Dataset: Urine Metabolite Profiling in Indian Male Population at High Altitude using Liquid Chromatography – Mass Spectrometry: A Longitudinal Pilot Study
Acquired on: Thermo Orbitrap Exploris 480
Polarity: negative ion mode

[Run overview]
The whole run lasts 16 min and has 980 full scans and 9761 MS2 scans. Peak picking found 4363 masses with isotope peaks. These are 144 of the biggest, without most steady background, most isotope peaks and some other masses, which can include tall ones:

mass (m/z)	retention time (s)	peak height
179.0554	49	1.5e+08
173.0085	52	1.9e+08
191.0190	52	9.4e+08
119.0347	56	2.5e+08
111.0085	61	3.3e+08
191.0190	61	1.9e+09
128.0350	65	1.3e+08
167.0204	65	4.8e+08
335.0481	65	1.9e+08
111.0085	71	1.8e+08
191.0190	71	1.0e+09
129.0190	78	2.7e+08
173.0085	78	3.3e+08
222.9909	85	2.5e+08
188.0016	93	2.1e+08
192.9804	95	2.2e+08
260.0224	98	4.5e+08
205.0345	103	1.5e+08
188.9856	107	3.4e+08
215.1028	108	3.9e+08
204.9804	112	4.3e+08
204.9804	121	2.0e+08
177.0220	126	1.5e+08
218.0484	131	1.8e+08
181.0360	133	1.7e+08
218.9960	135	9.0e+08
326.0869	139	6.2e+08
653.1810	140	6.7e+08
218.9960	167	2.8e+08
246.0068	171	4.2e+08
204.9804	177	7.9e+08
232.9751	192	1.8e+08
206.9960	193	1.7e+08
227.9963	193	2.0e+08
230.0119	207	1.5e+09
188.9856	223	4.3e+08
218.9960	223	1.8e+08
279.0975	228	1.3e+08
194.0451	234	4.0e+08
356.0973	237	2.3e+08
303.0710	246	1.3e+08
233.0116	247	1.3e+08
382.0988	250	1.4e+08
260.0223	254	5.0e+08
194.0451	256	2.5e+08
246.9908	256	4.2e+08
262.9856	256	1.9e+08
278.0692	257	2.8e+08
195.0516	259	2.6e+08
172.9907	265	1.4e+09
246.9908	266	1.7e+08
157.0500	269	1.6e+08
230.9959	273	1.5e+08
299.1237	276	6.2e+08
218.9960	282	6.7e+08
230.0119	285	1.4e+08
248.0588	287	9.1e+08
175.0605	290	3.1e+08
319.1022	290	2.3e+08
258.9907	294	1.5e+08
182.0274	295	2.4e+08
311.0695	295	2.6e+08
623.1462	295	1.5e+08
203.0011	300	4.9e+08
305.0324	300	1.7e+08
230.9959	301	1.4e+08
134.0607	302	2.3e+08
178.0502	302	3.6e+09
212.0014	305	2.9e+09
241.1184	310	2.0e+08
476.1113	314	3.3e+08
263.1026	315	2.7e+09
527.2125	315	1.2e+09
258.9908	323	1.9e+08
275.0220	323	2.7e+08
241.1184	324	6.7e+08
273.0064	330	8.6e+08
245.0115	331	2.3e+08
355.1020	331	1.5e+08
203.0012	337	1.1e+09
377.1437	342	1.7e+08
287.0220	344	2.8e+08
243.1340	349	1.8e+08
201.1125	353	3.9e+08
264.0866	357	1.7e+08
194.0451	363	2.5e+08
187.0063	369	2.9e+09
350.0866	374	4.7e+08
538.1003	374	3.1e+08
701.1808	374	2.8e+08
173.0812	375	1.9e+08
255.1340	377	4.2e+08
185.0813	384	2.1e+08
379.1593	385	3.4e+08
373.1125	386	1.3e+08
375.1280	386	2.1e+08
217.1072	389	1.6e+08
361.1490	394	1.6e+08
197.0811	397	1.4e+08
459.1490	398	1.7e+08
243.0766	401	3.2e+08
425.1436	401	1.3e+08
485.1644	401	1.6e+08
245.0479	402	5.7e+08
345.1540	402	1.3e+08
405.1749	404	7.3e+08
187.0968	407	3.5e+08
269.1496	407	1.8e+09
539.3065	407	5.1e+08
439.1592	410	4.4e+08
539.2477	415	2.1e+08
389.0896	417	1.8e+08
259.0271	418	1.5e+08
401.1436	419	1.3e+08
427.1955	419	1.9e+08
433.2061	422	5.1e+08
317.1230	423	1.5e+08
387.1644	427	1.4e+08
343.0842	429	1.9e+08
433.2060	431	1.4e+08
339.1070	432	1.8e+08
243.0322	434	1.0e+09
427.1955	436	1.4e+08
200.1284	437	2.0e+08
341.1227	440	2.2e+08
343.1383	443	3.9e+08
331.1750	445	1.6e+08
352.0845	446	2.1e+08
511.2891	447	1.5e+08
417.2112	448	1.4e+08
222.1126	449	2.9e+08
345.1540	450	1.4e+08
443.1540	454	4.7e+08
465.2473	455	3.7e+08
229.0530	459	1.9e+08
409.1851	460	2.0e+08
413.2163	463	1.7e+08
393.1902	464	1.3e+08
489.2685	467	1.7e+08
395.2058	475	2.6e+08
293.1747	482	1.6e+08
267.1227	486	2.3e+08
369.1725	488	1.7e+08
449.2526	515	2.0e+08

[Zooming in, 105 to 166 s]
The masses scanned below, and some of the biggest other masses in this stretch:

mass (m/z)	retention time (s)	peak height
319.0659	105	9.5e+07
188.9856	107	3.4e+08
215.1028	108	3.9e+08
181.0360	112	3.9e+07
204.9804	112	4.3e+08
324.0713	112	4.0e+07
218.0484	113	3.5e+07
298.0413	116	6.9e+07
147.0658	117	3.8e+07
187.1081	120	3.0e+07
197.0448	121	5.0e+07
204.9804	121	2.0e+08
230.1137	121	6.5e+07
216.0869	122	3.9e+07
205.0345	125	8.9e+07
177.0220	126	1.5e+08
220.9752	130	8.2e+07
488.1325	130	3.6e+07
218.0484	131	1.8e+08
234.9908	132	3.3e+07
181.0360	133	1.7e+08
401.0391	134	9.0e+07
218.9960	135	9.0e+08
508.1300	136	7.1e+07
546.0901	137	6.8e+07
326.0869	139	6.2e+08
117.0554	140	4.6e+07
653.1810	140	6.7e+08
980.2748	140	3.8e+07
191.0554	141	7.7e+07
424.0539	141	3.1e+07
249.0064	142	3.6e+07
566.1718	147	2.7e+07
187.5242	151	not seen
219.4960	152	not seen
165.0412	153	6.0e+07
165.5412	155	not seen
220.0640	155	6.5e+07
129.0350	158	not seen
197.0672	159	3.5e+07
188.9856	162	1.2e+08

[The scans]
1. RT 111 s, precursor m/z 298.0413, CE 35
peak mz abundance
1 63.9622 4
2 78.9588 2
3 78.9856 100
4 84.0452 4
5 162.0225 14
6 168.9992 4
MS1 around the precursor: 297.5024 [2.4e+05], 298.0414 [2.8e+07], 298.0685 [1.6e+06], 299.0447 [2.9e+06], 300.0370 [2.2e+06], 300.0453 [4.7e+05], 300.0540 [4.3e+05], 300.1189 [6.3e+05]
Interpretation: Assigned product ions: 168.9992 C4H9O3S2-, 162.0225 C5H8NO3S-, 78.9856 CH3O2S-. C9H16NO6S2-; most likely C9H17NO6S2 as [M-H]-. No structure assigned. Confidence 0.99. Likely class: Carboxylic acids and derivatives.
Candidates for C9H17NO6S2 [M-H]-, with the chance of each:
CC(=O)NC(CSCCC(O)S(C)(=O)=O)C(=O)O (in silico) (0.13)
not listed (0.87)

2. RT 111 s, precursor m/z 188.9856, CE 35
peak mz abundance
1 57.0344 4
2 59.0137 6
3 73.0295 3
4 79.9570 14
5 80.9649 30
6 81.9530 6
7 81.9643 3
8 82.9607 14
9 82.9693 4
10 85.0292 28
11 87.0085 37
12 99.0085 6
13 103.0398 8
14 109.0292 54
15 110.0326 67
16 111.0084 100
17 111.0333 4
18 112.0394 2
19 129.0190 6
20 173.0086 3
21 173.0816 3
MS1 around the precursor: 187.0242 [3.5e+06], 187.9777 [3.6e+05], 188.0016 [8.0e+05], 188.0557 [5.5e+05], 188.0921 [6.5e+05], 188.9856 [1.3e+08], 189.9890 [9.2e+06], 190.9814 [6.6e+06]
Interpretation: Assigned product ions: 111.0084 C5H3O3-, 109.0292 C6H5O2-, 87.0085 C3H3O3-. C6H5O5S-; most likely C6H6O5S as [M-H]-. No structure assigned. Confidence 0.99.
Candidates for C6H6O5S [M-H]-, with the chance of each:
Quinol sulfate, O=S(=O)(O)Oc1ccc(O)cc1 (0.13)
Pyrocatechol sulfate, O=S(=O)(O)Oc1ccccc1O (0.09)
Dobesilic acid, O=S(=O)(O)c1cc(O)ccc1O (0.05)
not listed (0.73)

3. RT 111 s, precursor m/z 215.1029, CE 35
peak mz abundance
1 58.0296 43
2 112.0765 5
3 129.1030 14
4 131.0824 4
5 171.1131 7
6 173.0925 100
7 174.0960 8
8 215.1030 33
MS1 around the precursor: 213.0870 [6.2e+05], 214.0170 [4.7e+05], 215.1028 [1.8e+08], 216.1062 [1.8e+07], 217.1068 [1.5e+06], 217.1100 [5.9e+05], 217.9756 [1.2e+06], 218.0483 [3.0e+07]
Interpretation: 2,5-Bis(acetylamino)pentanoic acid, CC(=O)NCCCC(NC(C)=O)C(=O)O; C9H16N2O4, [M-H]-. No standard was run. Confidence 0.98. Likely class: Carboxylic acids and derivatives.
Candidates for C9H16N2O4 [M-H]-, with the chance of each:
2,5-Bis(acetylamino)pentanoic acid, CC(=O)NCCCC(NC(C)=O)C(=O)O (0.98)
not listed (0.02)

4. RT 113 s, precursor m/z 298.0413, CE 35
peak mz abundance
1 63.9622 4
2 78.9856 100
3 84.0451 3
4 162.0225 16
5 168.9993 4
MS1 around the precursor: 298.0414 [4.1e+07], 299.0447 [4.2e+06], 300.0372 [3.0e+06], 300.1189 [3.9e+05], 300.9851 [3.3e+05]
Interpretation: Assigned product ions: 168.9993 C4H9O3S2-, 162.0225 C5H8NO3S-, 78.9856 CH3O2S-. C9H16NO6S2-; most likely C9H17NO6S2 as [M-H]-. No structure assigned. Confidence 0.99. Likely class: Carboxylic acids and derivatives.
Candidates for C9H17NO6S2 [M-H]-, with the chance of each:
CC(=O)NC(CSCCC(O)S(C)(=O)=O)C(=O)O (in silico) (0.13)
not listed (0.87)

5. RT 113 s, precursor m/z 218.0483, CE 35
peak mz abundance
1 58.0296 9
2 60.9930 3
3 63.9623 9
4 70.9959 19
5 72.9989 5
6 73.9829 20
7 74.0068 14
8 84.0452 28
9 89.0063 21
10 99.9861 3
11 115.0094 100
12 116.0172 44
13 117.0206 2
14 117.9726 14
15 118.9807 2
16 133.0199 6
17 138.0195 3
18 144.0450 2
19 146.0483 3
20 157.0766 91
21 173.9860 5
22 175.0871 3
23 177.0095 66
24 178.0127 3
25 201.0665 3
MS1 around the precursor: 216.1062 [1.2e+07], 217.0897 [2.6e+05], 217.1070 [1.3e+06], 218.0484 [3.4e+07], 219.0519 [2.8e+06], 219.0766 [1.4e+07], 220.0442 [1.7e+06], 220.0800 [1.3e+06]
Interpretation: Assigned product ions: 116.0172 C4H6NOS-, 84.0452 C4H6NO-. C8H12NO4S-; most likely C8H13NO4S as [M-H]-. No structure assigned. Confidence 0.99. Likely class: Carboxylic acids and derivatives.
Candidates for C8H13NO4S [M-H]-, with the chance of each:
N-acetylalliin, C=CCS(=O)CC(NC(C)=O)C(=O)O (0.34)
not listed (0.66)

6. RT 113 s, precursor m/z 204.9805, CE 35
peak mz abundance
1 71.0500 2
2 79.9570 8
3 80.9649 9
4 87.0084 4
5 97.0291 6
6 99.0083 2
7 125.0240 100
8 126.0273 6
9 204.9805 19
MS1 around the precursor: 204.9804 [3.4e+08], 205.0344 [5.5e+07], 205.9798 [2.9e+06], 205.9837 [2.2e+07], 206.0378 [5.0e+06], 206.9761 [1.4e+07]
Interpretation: Assigned product ions: 125.0240 C6H5O3-, 97.0291 C5H5O2-, 80.9649 HO3S-. C6H5O6S-; most likely C6H6O6S as [M-H]-. No structure assigned. Confidence 0.97. Likely class: Organic sulfuric acids and derivatives.
Candidates for C6H6O6S [M-H]-, with the chance of each:
Pyrogallol-2-O-sulfate, O=S(=O)(O)Oc1c(O)cccc1O (0.06)
4-hydroxycatechol sulfate, O=S(=O)(O)Oc1cc(O)ccc1O (0.06)
Pyrogallol-1-O-sulphate, O=S(=O)(O)Oc1cccc(O)c1O (0.04)
(3,4-dihydroxyphenyl) hydrogen sulfate, O=S(=O)(O)Oc1ccc(O)c(O)c1 (in silico) (0.04)
not listed (0.80)

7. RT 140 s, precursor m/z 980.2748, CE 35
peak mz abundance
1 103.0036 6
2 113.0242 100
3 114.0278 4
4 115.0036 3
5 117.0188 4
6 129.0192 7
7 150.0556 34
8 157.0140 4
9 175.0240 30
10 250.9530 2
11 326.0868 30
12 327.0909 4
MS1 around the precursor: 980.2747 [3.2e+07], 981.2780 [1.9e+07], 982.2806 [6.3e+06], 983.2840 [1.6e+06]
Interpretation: Fragments with one fitting formula: 129.0192 C5H5O4-, 113.0242 C5H5O3-, 103.0036 C3H3O4-. Often a marker: 113.0242 (hexuronic acid or hexose fragment); isomers are possible.

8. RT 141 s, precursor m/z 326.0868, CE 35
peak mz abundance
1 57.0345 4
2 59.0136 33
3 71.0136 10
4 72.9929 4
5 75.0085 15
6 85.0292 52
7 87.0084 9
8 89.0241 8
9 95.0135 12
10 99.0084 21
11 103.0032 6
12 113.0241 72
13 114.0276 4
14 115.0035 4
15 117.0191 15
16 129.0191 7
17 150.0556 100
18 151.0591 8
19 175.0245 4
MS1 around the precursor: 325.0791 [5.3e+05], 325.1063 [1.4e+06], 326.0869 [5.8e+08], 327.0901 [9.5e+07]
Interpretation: Fragment formulas: 150.0556 C8H8NO2-, 113.0241 C5H5O3-, 85.0292 C4H5O2-, 59.0136 C2H3O2-. Level 2: Acetaminophen glucuronide | C14H17NO8 | [M-H]- | CC(O)=Nc1ccc(OC2OC(C(=O)O)C(O)C(O)C2O)cc1 Stereochemistry is not determined. Belongs to Organic oxygen compounds > Organooxygen compounds.

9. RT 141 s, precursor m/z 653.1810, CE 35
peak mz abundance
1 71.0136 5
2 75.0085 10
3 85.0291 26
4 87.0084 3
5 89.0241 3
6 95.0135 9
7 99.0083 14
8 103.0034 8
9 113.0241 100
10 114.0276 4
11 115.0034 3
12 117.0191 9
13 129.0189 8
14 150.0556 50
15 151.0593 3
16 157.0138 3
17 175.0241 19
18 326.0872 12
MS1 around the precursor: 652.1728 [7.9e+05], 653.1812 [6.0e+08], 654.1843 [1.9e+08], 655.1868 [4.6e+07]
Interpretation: Comes out with scan 8, and together they fit one molecule, C14H17NO8, as [M-H]- there and [2M-H]- here. That would make the ion C28H33N2O16-.

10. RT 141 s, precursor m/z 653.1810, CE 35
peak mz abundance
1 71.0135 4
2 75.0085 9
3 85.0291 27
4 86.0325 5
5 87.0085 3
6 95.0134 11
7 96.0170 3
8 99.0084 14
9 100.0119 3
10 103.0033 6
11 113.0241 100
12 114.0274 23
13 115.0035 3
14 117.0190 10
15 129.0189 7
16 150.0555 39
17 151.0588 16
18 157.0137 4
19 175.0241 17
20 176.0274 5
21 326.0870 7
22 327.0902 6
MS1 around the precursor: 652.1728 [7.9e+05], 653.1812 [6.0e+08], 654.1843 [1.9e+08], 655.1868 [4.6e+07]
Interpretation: Elutes with scan 8, and together they fit one molecule, C14H17NO8, as [M-H]- there and [2M-H]- here. That would make the ion C28H33N2O16-.

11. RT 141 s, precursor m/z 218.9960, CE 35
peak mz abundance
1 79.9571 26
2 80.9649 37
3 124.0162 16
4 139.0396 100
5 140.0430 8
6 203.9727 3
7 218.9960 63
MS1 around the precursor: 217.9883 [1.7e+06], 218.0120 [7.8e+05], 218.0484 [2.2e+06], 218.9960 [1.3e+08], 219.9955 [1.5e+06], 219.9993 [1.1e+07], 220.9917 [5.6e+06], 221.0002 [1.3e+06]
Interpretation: Peaks explained: 139.0396 C7H7O3-, 80.9649 HO3S-. Ion formula C7H7O6S-; adduct and structure open. Confidence 1.00. Likely class: Organic sulfuric acids and derivatives.

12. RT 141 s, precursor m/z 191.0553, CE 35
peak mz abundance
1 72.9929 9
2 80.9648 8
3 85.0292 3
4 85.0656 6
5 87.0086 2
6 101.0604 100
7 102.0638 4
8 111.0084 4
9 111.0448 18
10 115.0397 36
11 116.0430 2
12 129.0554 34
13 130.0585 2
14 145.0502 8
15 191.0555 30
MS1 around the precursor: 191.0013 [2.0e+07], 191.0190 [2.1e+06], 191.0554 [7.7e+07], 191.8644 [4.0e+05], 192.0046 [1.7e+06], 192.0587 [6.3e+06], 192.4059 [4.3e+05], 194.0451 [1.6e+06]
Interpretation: Fragment formulas: 145.0502 C6H9O4-, 129.0554 C6H9O3-, 115.0397 C5H7O3-, 101.0604 C5H9O2-, 85.0656 C5H9O-, 72.9929 C2HO3-. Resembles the [M-H]- spectrum of Tartaric acid (O=C(O)C(O)C(O)C(=O)O, m/z 149.0092); the precursor differs by +C3H6. Likely C7H12O6, observed as [M-H]-. The link is tentative.

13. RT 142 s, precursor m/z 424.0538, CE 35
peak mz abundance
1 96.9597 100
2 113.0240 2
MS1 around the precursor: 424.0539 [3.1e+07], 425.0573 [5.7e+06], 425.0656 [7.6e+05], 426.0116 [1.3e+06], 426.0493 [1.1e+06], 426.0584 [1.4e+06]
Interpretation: Best ion formula, uncertain: C14H18NO12S-. Confidence 0.78.
Candidates for C14H19NO12S [M-H]-, with the chance of each:
Cc1ncc(COS(=O)(=O)O)c(CO)c1OC1OC(C(=O)O)C(O)C(O)C1O (in silico) (0.07)
Cc1ncc(CO)c(COS(=O)(=O)O)c1OC1OC(C(=O)O)C(O)C(O)C1O (in silico) (0.03)
Cc1ncc(COS(=O)(=O)O)c(COC2OC(C(=O)O)C(O)C(O)C2O)c1O (in silico) (0.03)
not listed (0.87)

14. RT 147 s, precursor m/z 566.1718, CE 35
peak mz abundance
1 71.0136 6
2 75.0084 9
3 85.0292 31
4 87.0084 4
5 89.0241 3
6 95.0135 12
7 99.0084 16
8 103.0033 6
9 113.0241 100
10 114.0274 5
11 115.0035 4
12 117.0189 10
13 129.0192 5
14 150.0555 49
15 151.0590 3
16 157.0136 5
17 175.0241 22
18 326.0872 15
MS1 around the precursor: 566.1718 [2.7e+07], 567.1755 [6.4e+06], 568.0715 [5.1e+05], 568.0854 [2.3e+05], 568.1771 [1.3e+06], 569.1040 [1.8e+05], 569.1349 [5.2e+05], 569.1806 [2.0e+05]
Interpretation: Fragments with one fitting formula: 117.0189 C4H5O4-, 113.0241 C5H5O3-, 99.0084 C4H3O3-, 95.0135 C5H3O2-, 85.0292 C4H5O2-. Often a marker: 113.0241 (hexuronic acid or hexose fragment); isomers are possible. Formula candidates: C22H32NO16- 0.36.

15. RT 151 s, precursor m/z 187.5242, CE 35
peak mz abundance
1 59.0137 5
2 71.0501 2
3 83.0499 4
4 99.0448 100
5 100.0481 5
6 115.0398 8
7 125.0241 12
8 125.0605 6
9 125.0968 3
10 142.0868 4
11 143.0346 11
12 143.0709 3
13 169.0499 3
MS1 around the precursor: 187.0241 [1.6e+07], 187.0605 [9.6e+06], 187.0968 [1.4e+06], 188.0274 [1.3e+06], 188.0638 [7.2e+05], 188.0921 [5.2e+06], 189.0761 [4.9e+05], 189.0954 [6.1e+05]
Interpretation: No annotation.

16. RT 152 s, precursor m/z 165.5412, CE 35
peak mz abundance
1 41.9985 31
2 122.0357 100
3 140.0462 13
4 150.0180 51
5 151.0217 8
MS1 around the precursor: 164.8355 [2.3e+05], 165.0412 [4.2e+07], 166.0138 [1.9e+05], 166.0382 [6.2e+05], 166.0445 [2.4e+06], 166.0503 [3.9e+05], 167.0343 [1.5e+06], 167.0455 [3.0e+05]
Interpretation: Unknown.

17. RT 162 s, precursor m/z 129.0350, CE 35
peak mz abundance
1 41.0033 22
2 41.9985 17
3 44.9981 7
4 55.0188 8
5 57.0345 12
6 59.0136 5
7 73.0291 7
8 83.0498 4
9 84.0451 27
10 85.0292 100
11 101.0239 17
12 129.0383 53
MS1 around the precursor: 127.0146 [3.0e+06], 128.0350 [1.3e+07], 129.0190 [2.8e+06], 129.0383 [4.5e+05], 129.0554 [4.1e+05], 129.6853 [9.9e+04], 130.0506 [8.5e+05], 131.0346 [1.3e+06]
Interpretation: No annotation.

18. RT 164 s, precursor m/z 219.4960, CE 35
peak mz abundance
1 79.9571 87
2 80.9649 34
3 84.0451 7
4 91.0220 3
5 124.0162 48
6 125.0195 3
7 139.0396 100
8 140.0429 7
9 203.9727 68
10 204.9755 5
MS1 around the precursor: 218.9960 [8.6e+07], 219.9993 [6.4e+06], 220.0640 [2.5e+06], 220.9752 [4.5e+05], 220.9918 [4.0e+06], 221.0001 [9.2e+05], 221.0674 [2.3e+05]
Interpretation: Unassigned.

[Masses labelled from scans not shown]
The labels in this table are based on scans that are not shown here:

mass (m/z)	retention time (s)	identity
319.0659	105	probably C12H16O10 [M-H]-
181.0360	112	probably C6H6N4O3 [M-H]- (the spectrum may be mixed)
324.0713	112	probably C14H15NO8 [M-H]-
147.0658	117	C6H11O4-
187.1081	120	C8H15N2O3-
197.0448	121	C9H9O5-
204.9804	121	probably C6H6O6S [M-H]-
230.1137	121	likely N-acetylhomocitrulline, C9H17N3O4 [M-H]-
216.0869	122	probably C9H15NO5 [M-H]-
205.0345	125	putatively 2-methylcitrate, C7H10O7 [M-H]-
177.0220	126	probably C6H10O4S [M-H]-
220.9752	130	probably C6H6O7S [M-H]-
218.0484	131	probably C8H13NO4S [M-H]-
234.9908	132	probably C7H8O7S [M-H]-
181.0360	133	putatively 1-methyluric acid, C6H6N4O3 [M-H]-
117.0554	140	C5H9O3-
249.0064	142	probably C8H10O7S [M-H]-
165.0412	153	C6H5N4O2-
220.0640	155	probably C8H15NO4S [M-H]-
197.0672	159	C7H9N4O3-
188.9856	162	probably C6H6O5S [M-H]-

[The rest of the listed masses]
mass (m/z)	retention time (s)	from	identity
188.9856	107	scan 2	probably C6H6O5S [M-H]-
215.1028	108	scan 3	2,5-Bis(acetylamino)pentanoic acid, C9H16N2O4 [M-H]-
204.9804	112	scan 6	probably C6H6O6S [M-H]-
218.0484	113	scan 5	probably C8H13NO4S [M-H]-
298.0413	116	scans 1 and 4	probably C9H17NO6S2 [M-H]-
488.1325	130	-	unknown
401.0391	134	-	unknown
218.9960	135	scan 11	C7H7O6S-
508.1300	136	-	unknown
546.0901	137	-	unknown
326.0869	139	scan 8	putatively Acetaminophen glucuronide or an isomer, C14H17NO8 [M-H]-
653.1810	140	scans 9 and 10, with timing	probably [2M-H]- of the molecule that gives 326.0869 (putatively Acetaminophen glucuronide or an isomer)
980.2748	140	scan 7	unknown
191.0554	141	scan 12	probably C7H12O6 [M-H]-
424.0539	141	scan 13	tentatively C14H18NO12S-
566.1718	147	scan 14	unknown
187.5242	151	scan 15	unknown
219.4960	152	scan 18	unknown
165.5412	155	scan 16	unknown
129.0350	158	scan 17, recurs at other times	unknown (perhaps background, or a peak's tail)

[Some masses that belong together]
- At 139 s, 2 masses probably come from one molecule, putatively Acetaminophen glucuronide or an isomer (C14H17NO8): 326.0869 [M-H]- and 653.1810 [2M-H]-.